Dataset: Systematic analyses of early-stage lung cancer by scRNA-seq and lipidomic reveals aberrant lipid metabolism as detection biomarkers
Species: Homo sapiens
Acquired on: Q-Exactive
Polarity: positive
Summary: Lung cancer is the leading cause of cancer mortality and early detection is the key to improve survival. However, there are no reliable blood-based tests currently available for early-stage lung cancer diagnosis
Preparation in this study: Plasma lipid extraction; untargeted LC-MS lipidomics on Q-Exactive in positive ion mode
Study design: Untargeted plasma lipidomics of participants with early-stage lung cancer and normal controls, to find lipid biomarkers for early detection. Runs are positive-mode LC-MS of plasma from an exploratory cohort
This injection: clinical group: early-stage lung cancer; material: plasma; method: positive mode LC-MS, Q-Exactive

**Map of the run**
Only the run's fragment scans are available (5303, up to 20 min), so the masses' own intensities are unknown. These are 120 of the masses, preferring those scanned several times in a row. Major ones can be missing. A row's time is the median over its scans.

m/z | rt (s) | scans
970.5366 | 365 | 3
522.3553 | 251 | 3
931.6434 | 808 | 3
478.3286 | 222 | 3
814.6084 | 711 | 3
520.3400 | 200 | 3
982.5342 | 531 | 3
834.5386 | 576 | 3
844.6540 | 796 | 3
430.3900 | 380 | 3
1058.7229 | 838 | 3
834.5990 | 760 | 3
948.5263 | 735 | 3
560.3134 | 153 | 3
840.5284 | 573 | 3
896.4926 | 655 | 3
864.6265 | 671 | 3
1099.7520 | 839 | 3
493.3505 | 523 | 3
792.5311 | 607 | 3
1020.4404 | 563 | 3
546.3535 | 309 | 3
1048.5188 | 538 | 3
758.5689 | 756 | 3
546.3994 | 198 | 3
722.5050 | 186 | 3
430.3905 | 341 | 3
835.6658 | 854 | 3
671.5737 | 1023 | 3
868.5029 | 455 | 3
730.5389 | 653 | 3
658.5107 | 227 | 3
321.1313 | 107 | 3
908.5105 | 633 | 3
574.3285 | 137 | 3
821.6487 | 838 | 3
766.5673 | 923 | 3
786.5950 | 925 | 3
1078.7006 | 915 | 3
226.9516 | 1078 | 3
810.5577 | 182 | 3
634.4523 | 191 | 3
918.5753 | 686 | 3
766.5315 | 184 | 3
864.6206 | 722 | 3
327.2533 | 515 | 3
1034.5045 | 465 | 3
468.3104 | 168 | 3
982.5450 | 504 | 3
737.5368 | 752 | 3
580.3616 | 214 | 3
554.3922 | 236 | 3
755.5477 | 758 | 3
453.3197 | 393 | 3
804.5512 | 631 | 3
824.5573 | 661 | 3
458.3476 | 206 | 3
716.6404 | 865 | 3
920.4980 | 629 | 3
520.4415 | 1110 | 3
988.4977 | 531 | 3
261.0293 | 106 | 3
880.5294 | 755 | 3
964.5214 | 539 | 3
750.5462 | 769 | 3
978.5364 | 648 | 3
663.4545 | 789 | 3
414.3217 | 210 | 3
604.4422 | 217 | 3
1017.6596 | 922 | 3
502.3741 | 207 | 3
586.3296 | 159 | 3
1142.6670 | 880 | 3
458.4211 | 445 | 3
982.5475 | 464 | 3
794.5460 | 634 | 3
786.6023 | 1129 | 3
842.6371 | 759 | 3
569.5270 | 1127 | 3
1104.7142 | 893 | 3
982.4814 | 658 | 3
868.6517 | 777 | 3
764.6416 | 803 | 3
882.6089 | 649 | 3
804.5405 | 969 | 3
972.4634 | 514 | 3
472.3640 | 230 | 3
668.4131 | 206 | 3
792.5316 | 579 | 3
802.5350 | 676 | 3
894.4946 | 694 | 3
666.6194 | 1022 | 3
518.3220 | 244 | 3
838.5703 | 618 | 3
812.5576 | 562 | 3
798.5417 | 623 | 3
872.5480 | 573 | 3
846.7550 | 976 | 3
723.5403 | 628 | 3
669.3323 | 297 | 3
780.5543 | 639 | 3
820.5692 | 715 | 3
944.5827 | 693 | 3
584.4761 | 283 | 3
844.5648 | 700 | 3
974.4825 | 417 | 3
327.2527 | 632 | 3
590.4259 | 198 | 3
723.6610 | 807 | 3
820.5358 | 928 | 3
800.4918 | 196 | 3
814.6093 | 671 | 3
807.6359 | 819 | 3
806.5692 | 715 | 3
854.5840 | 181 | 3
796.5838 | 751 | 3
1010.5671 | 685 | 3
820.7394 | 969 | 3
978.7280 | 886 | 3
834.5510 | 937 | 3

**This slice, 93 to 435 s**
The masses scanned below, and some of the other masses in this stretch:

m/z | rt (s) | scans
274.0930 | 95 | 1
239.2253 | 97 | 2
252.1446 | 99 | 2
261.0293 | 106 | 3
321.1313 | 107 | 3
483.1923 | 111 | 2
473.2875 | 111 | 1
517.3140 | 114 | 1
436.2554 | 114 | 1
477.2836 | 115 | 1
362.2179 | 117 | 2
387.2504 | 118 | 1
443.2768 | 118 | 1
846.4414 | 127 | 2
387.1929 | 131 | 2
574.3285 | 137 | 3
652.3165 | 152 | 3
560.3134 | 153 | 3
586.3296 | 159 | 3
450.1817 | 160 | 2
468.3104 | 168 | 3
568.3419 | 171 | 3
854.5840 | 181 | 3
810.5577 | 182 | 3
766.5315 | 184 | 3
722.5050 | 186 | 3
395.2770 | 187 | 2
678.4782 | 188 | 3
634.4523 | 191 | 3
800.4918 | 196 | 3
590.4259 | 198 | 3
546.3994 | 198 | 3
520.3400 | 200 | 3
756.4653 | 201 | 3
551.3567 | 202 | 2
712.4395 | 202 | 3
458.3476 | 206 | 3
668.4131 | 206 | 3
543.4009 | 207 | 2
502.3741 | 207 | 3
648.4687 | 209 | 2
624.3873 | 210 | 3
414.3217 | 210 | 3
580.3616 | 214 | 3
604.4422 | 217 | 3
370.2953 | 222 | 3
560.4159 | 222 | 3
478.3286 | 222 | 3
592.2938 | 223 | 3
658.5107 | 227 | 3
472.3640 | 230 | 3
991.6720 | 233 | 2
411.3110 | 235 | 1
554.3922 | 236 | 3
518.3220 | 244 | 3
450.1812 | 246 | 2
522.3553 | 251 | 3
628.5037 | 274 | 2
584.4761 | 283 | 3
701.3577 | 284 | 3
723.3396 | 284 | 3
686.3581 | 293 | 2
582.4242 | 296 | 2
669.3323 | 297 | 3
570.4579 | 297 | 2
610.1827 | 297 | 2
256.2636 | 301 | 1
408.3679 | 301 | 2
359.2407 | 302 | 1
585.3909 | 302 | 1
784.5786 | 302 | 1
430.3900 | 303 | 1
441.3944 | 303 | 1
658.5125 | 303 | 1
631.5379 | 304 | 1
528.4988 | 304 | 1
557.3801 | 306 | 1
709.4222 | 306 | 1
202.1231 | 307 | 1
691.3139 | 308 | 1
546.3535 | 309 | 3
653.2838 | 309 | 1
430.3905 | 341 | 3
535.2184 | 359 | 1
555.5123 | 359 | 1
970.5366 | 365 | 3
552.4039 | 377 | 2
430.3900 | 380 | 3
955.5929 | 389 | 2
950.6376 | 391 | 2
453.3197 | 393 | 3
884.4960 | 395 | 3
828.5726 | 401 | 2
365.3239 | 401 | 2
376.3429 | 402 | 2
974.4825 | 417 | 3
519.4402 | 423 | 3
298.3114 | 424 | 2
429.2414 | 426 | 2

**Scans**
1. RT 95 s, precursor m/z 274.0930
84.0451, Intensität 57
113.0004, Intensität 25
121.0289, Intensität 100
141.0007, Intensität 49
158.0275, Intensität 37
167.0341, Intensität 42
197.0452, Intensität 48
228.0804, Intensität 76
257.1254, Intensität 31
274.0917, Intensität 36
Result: The ion is C11H16NO7+. (p = 0.97).
Ranked candidates for C11H17NO8 [M+H-H2O]+: 5-N-Acetyl-2-deoxy-2,3-didehydro-neuraminic acid, CC(=O)NC1C(O)C=C(C(=O)O)OC1C(O)C(O)CO 46%; none of these 54%
Peaks: 274.0917 C11H16NO7+ precursor; 197.0452 C9H9O5+; 167.0341 C8H7O4+; 121.0289 C7H5O2+; 84.0451 C4H6NO+

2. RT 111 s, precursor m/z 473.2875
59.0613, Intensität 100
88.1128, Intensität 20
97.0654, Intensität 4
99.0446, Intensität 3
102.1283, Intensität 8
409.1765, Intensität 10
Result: Low-mass fragments fit 102.1283 C6H16N+, 88.1128 C5H14N+, 59.0613 C2H7N2+.

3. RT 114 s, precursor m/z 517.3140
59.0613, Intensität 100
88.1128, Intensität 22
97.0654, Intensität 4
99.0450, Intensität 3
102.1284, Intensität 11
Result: Low-mass fragments fit 102.1284 C6H16N+, 88.1128 C5H14N+, 59.0613 C2H7N2+.

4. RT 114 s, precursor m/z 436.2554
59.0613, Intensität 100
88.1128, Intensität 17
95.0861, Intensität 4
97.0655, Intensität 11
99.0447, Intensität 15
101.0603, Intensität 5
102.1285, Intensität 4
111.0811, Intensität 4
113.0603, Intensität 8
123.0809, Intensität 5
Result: Tentative composition C20H38NO9+. This spectrum alone may not be enough to confirm it. Much of the strong signal is not assigned to this ion.

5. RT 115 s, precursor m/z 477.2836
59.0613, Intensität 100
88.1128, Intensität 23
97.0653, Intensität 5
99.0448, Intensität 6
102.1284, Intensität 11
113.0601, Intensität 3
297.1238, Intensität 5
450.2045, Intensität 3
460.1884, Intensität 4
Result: Low-mass fragments fit 102.1284 C6H16N+, 99.0448 C5H7O2+, 88.1128 C5H14N+, 59.0613 C2H7N2+.

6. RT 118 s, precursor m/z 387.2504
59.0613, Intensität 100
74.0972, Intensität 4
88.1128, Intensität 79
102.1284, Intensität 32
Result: Low-mass fragments fit 102.1284 C6H16N+, 88.1128 C5H14N+, 59.0613 C2H7N2+. Formula candidates: C19H35N2O6+ 0.18.

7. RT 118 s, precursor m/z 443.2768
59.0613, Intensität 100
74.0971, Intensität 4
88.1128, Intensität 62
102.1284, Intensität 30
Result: Low-mass fragments fit 102.1284 C6H16N+, 88.1128 C5H14N+, 59.0613 C2H7N2+. Formula candidates: C22H39N2O7+ 0.09.

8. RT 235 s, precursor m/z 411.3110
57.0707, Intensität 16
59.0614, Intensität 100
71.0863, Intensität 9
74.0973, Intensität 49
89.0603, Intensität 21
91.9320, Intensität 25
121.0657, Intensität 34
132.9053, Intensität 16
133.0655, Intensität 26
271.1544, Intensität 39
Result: Tentative composition C24H43O5+. This ion alone may not settle the call. Much of the strong signal is not assigned to this ion.

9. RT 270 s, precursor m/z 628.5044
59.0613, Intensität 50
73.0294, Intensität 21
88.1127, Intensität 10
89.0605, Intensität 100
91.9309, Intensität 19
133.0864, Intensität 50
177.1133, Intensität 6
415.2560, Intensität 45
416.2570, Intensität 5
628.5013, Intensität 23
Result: Low-mass fragments fit 89.0605 C4H9O2+, 88.1127 C5H14N+, 73.0294 C3H5O2+, 59.0613 C2H7N2+. Possible markers: 89.0605 (polyethylene glycol unit).

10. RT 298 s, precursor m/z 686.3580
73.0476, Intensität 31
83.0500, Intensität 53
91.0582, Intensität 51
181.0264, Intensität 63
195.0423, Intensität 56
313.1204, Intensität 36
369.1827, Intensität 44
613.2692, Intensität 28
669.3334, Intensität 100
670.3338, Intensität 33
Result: Tentative composition C34H58NO9P2+. (p = 0.67).
Peaks: 669.3334 C34H55O9P2+; 613.2692 C30H47O9P2+; 369.1827 C19H30O5P+; 313.1204 C15H22O5P+; 195.0423 C6H12O5P+; 181.0264 C5H10O5P+; 83.0500 C5H7O+

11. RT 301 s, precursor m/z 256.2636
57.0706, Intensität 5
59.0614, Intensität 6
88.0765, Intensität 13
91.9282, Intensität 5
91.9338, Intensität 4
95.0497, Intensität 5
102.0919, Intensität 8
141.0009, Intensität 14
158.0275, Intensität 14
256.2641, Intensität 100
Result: Ion C16H34NO+, likely [M+H]+ of C16H33NO; structure open.

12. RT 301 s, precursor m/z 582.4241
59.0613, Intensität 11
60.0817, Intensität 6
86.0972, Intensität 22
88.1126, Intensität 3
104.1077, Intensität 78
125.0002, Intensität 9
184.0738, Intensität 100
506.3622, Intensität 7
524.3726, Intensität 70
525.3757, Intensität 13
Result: Low-mass fragments fit 104.1077 C5H14NO+, 86.0972 C5H12N+, 60.0817 C3H10N+, 59.0613 C2H7N2+. Possible markers: 104.1077 (choline).

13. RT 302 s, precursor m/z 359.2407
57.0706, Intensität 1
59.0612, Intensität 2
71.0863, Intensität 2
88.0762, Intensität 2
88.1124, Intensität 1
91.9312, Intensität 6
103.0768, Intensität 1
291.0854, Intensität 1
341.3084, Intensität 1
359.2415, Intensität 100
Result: The ion is C17H36NaO6+. This ion alone may not settle the call.

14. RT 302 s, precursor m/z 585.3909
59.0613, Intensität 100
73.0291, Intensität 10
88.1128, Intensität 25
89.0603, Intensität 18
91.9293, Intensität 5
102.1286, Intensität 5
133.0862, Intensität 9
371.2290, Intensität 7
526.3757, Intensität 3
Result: Low-mass fragments fit 102.1286 C6H16N+, 89.0603 C4H9O2+, 88.1128 C5H14N+, 73.0291 C3H5O2+, 59.0613 C2H7N2+. Possible markers: 89.0603 (polyethylene glycol unit).

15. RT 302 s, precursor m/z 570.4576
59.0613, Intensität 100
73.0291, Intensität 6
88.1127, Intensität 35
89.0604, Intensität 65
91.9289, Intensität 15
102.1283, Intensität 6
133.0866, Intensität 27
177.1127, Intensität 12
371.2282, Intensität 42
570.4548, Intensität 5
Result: Tentative composition C29H64NO9+. This spectrum alone may not be enough to confirm it. (p = 0.55).
Peaks: 570.4548 C29H64NO9+ precursor; 371.2282 C16H35O9+; 177.1127 C8H17O4+; 133.0866 C6H13O3+; 89.0604 C4H9O2+; 73.0291 C3H5O2+

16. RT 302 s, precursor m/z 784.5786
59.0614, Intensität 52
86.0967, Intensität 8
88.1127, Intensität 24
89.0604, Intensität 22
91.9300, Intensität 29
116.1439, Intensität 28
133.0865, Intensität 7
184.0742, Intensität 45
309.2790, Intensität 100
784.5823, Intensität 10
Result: Low-mass fragments fit 116.1439 C7H18N+, 89.0604 C4H9O2+, 88.1127 C5H14N+, 86.0967 C5H12N+, 59.0614 C2H7N2+. Possible markers: 89.0604 (polyethylene glycol unit).

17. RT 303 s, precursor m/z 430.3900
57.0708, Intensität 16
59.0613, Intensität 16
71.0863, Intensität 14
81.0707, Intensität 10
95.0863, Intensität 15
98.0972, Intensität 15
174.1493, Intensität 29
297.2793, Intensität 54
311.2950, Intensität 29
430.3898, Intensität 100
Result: Ion C25H52NO4+, likely [M+H]+ of C25H51NO4; structure open. (p = 0.78).
Peaks: 430.3898 C25H52NO4+ precursor; 311.2950 C20H39O2+; 297.2793 C19H37O2+; 174.1493 C9H20NO2+; 98.0972 C6H12N+; 95.0863 C7H11+; 81.0707 C6H9+; 71.0863 C5H11+; 57.0708 C4H9+

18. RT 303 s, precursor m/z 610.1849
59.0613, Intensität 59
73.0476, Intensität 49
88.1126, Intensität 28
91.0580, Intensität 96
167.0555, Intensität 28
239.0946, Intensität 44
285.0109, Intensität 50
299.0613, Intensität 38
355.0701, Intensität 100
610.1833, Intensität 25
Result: Reads as siloxane background ion. (p = 0.95)

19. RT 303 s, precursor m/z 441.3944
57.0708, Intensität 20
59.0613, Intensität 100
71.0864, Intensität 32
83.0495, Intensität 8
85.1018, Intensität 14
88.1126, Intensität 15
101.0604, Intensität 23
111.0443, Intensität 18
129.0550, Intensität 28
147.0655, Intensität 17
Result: Ion C27H53O4+, likely [M+H]+ of C27H52O4; structure open. (p = 0.90).
Ranked candidates for C27H52O4 [M+H]+: CCCCCCCCCCCCCOC(=O)CCCCC(=O)OCCCCCCCC (in silico) 14%; none of these 86%
Peaks: 147.0655 C6H11O4+; 129.0550 C6H9O3+; 111.0443 C6H7O2+; 101.0604 C5H9O2+; 85.1018 C6H13+; 83.0495 C5H7O+; 71.0864 C5H11+; 57.0708 C4H9+

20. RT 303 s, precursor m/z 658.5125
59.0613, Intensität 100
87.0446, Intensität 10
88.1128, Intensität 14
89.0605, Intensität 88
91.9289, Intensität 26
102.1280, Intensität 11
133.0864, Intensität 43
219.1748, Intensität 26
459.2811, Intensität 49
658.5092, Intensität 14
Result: Tentative composition C33H72NO11+. (p = 0.72). Likely class: Organooxygen compounds.
Ranked candidates for C33H68O11 [M+NH4]+: C13-Alcohol-10-ethoxylate, CCCCCCCCCCCCCOCCOCCOCCOCCOCCOCCOCCOCCOCCOCCO 22%; CCCCCCCCCCCC(C)OCCOCCOCCOCCOCCOCCOCCOCCOCCOCCO 16%; none of these 62%
Peaks: 658.5092 C33H72NO11+ precursor; 459.2811 C20H43O11+; 219.1748 C15H23O+; 133.0864 C6H13O3+; 89.0605 C4H9O2+; 87.0446 C4H7O2+

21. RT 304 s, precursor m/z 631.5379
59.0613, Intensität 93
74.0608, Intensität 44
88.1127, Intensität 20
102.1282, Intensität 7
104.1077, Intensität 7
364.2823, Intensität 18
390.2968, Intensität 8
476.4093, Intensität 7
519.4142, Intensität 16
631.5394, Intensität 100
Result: Low-mass fragments fit 104.1077 C5H14NO+, 102.1282 C6H16N+, 88.1127 C5H14N+, 74.0608 C3H8NO+, 59.0613 C2H7N2+.

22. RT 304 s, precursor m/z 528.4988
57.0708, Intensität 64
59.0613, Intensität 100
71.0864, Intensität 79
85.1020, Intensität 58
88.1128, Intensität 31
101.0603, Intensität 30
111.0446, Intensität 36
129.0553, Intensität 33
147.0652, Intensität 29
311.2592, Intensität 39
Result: The ion is C32H66NO4+. (p = 0.95).
Peaks: 147.0652 C6H11O4+; 129.0553 C6H9O3+; 111.0446 C6H7O2+; 101.0603 C5H9O2+; 85.1020 C6H13+; 71.0864 C5H11+; 57.0708 C4H9+

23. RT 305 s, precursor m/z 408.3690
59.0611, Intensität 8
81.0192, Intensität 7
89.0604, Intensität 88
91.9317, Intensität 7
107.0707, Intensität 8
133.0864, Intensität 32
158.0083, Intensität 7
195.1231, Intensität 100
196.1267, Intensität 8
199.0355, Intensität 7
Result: [M+NH4]+ of C22H46O5; a weak lead is 2-[2-[2-(2-tetradecoxyethoxy)ethoxy]ethoxy]ethanol, CCCCCCCCCCCCCCOCCOCCOCCOCCO or something close to it. (p = 0.61).
Peaks: 195.1231 C8H19O5+; 107.0707 C4H11O3+

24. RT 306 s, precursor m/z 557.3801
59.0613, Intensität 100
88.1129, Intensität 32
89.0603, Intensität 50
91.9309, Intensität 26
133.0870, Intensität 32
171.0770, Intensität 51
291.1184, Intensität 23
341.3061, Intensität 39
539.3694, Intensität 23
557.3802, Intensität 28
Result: Tentative composition C29H53N2O8+. (p = 0.59).
Peaks: 557.3802 C29H53N2O8+ precursor; 539.3694 C29H51N2O7+; 341.3061 C21H41O3+; 171.0770 C7H11N2O3+; 88.1129 C5H14N+; 59.0613 C2H7N2+

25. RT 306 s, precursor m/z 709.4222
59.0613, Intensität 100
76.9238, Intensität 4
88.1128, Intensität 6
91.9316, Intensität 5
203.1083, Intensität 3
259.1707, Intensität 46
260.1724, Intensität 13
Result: Low-mass fragments fit 88.1128 C5H14N+, 59.0613 C2H7N2+.

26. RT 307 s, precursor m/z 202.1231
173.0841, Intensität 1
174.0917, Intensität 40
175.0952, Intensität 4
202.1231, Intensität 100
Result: Tentatively 6-ethoxy-2,4-dimethylquinoline, CCOc1ccc2nc(C)cc(C)c2c1 (C13H15NO, [M+H]+). (p = 0.67). Likely class: Quinolines and derivatives.
Ranked candidates for C13H15NO [M+H]+: 6-ethoxy-2,4-dimethylquinoline, CCOc1ccc2nc(C)cc(C)c2c1 67%; none of these 33%
Peaks: 202.1231 C13H16NO+ precursor; 174.0917 C11H12NO+

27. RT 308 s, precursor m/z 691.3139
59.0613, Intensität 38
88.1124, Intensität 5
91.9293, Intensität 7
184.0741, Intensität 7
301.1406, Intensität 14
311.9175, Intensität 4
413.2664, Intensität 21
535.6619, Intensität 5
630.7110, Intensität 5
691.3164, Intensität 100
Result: Tentative composition C34H54NaO9P2+. This ion alone may not settle the call.

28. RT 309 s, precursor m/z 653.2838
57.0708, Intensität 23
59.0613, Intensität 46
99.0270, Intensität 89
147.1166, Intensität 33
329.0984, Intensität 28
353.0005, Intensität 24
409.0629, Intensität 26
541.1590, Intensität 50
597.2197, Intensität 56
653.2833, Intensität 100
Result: Low-mass fragments fit 59.0613 C2H7N2+, 57.0708 C4H9+.

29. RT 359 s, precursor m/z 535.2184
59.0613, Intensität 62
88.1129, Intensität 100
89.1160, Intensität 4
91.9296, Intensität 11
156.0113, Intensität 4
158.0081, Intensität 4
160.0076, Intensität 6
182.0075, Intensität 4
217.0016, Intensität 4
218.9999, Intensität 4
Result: Low-mass fragments fit 88.1129 C5H14N+, 59.0613 C2H7N2+.

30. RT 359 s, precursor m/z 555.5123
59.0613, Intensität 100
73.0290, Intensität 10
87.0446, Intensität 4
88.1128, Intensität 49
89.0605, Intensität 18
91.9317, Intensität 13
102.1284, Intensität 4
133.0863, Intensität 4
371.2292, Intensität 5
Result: Low-mass fragments fit 89.0605 C4H9O2+, 88.1128 C5H14N+, 73.0290 C3H5O2+, 59.0613 C2H7N2+. Possible markers: 89.0605 (polyethylene glycol unit). Formula candidates: C33H67N2O4+ 0.27.

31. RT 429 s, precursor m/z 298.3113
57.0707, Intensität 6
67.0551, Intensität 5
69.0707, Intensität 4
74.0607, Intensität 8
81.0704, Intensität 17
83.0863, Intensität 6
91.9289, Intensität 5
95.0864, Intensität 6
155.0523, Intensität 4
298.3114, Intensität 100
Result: Ion C19H40NO+, likely [M+H]+ of C19H39NO; structure open. (p = 0.77).
Peaks: 298.3114 C19H40NO+ precursor; 95.0864 C7H11+; 83.0863 C6H11+; 81.0704 C6H9+; 74.0607 C3H8NO+; 69.0707 C5H9+; 67.0551 C5H7+; 57.0707 C4H9+

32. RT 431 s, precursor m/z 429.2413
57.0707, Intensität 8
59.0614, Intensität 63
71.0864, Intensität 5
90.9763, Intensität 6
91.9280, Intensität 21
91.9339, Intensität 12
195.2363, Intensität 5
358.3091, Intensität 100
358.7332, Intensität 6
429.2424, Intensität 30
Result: Tentative composition C24H38KO4+. This scan alone may not settle the call. Much of the strong signal is not assigned to this ion.

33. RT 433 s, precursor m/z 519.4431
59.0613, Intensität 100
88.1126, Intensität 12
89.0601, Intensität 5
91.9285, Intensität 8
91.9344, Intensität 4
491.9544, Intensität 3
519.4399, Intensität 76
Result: Low-mass fragments fit 88.1126 C5H14N+, 59.0613 C2H7N2+.

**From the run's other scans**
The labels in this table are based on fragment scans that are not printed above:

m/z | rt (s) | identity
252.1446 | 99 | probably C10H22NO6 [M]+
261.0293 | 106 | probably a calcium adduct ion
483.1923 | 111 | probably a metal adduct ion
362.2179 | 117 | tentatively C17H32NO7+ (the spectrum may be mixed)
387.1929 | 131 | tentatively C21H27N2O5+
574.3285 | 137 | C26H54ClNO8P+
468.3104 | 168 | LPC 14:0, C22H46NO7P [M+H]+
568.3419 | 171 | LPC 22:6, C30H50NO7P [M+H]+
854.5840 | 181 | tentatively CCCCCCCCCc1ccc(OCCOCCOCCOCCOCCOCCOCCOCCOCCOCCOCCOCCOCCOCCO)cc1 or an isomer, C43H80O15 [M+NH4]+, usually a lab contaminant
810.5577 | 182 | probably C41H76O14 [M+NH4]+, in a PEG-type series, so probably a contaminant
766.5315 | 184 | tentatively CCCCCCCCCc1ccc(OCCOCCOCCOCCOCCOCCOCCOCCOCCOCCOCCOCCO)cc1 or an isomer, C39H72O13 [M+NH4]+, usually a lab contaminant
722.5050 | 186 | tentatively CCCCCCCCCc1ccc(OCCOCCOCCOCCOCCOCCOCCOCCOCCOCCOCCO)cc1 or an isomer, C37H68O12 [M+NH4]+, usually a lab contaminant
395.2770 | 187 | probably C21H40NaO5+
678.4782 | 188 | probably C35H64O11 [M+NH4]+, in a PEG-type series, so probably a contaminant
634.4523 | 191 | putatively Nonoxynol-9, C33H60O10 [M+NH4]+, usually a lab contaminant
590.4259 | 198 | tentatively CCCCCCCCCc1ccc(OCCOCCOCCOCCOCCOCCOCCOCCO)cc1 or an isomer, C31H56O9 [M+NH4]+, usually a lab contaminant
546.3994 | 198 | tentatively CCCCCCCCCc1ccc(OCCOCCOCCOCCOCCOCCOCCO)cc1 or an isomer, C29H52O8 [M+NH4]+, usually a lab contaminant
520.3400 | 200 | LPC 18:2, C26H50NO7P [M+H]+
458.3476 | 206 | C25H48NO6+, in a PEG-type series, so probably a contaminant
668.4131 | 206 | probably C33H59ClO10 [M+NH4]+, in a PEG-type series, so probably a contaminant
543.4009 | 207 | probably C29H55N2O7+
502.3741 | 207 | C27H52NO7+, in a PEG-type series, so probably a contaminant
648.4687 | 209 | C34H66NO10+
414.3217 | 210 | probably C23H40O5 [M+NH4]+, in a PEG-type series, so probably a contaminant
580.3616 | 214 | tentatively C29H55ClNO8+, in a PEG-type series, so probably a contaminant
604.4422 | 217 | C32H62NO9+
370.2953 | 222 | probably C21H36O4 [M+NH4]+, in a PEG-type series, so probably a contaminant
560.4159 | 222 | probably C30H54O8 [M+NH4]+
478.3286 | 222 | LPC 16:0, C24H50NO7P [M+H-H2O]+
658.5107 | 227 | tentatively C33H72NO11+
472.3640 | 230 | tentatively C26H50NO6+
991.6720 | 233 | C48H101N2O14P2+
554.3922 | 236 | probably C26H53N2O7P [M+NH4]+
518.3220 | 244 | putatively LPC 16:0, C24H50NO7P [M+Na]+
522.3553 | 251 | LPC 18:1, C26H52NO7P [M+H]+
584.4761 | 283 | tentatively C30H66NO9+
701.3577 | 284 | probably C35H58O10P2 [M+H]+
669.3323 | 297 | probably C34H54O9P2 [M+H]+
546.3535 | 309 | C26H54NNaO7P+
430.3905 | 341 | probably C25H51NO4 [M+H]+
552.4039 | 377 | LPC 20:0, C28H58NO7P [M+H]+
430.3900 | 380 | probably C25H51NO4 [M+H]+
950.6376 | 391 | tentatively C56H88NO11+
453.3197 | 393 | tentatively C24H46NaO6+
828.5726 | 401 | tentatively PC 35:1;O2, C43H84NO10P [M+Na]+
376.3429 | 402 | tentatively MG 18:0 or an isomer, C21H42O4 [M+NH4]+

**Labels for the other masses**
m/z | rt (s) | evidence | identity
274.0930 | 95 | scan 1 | C11H16NO7+
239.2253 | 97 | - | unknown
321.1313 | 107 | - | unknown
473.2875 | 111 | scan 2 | unknown
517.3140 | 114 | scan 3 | unknown
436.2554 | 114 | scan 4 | tentatively C20H38NO9+ (the spectrum may be mixed)
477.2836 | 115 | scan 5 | unknown
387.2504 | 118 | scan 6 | unknown
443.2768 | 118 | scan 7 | unknown
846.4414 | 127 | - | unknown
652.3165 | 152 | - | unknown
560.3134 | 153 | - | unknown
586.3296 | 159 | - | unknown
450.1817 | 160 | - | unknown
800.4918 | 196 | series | likely a PEG-type polymer or detergent, in a series 44.026 Da apart in neutral mass
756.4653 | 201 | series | likely a PEG-type polymer or detergent, in a series 44.026 Da apart in neutral mass
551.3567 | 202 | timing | probably [M+Na]+ of the molecule that gives 546.3994 (tentatively CCCCCCCCCc1ccc(OCCOCCOCCOCCOCCOCCOCCO)cc1 or an isomer), usually a lab contaminant
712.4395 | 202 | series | likely a PEG-type polymer or detergent, in a series 44.026 Da apart in neutral mass
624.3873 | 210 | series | likely a PEG-type polymer or detergent, in a series 44.026 Da apart in neutral mass
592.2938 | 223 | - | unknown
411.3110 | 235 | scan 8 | tentatively C24H43O5+ (the spectrum may be mixed)
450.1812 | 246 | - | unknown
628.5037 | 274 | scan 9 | unknown
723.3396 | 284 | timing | probably [M+Na]+ of the molecule that gives 701.3577 (C35H58O10P2)
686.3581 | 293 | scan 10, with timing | probably [M+NH4]+ of the molecule that gives 669.3323 (C34H54O9P2)
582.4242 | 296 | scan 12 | unknown
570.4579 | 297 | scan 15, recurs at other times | tentatively C29H64NO9+ (perhaps background, or a peak's tail)
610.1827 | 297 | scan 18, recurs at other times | probably a siloxane background ion (perhaps background, or a peak's tail)
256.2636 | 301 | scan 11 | probably C16H33NO [M+H]+
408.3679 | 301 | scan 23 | tentatively 2-[2-[2-(2-tetradecoxyethoxy)ethoxy]ethoxy]ethanol or an isomer, C22H46O5 [M+NH4]+, usually a lab contaminant
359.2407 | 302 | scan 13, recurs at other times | probably C17H36NaO6+ (perhaps background, or a peak's tail)
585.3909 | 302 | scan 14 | unknown
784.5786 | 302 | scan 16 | unknown
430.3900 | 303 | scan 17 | probably C25H51NO4 [M+H]+
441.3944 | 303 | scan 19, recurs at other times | probably C27H52O4 [M+H]+ (perhaps background, or a peak's tail)
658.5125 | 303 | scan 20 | tentatively C33H72NO11+
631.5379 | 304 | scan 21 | unknown
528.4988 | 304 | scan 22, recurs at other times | C32H66NO4+ (perhaps background, or a peak's tail)
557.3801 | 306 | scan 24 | tentatively C29H53N2O8+
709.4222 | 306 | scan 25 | unknown
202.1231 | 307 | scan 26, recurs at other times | tentatively 6-ethoxy-2,4-dimethylquinoline, C13H15NO [M+H]+ (perhaps background, or a peak's tail)
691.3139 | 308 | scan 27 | tentatively C34H54NaO9P2+
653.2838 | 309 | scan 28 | unknown
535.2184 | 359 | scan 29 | unknown
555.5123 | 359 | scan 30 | unknown
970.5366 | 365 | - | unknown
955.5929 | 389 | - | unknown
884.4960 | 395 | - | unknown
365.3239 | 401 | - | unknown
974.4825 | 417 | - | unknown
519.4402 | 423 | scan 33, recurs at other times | unknown (perhaps background, or a peak's tail)
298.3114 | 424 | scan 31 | probably C19H39NO [M+H]+
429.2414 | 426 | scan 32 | tentatively C24H38KO4+ (the spectrum may be mixed)

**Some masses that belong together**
- At 198 s, 2 masses probably come from one molecule, tentatively CCCCCCCCCc1ccc(OCCOCCOCCOCCOCCOCCOCCO)cc1 or an isomer (C29H52O8), usually a lab contaminant: 546.3994 [M+NH4]+ and 551.3567 [M+Na]+.
- At 284 s, 2 masses probably come from one molecule, C35H58O10P2: 701.3577 [M+H]+ and 723.3396 [M+Na]+.
- At 297 s, 2 masses probably come from one molecule, C34H54O9P2: 669.3323 [M+H]+ and 686.3581 [M+NH4]+.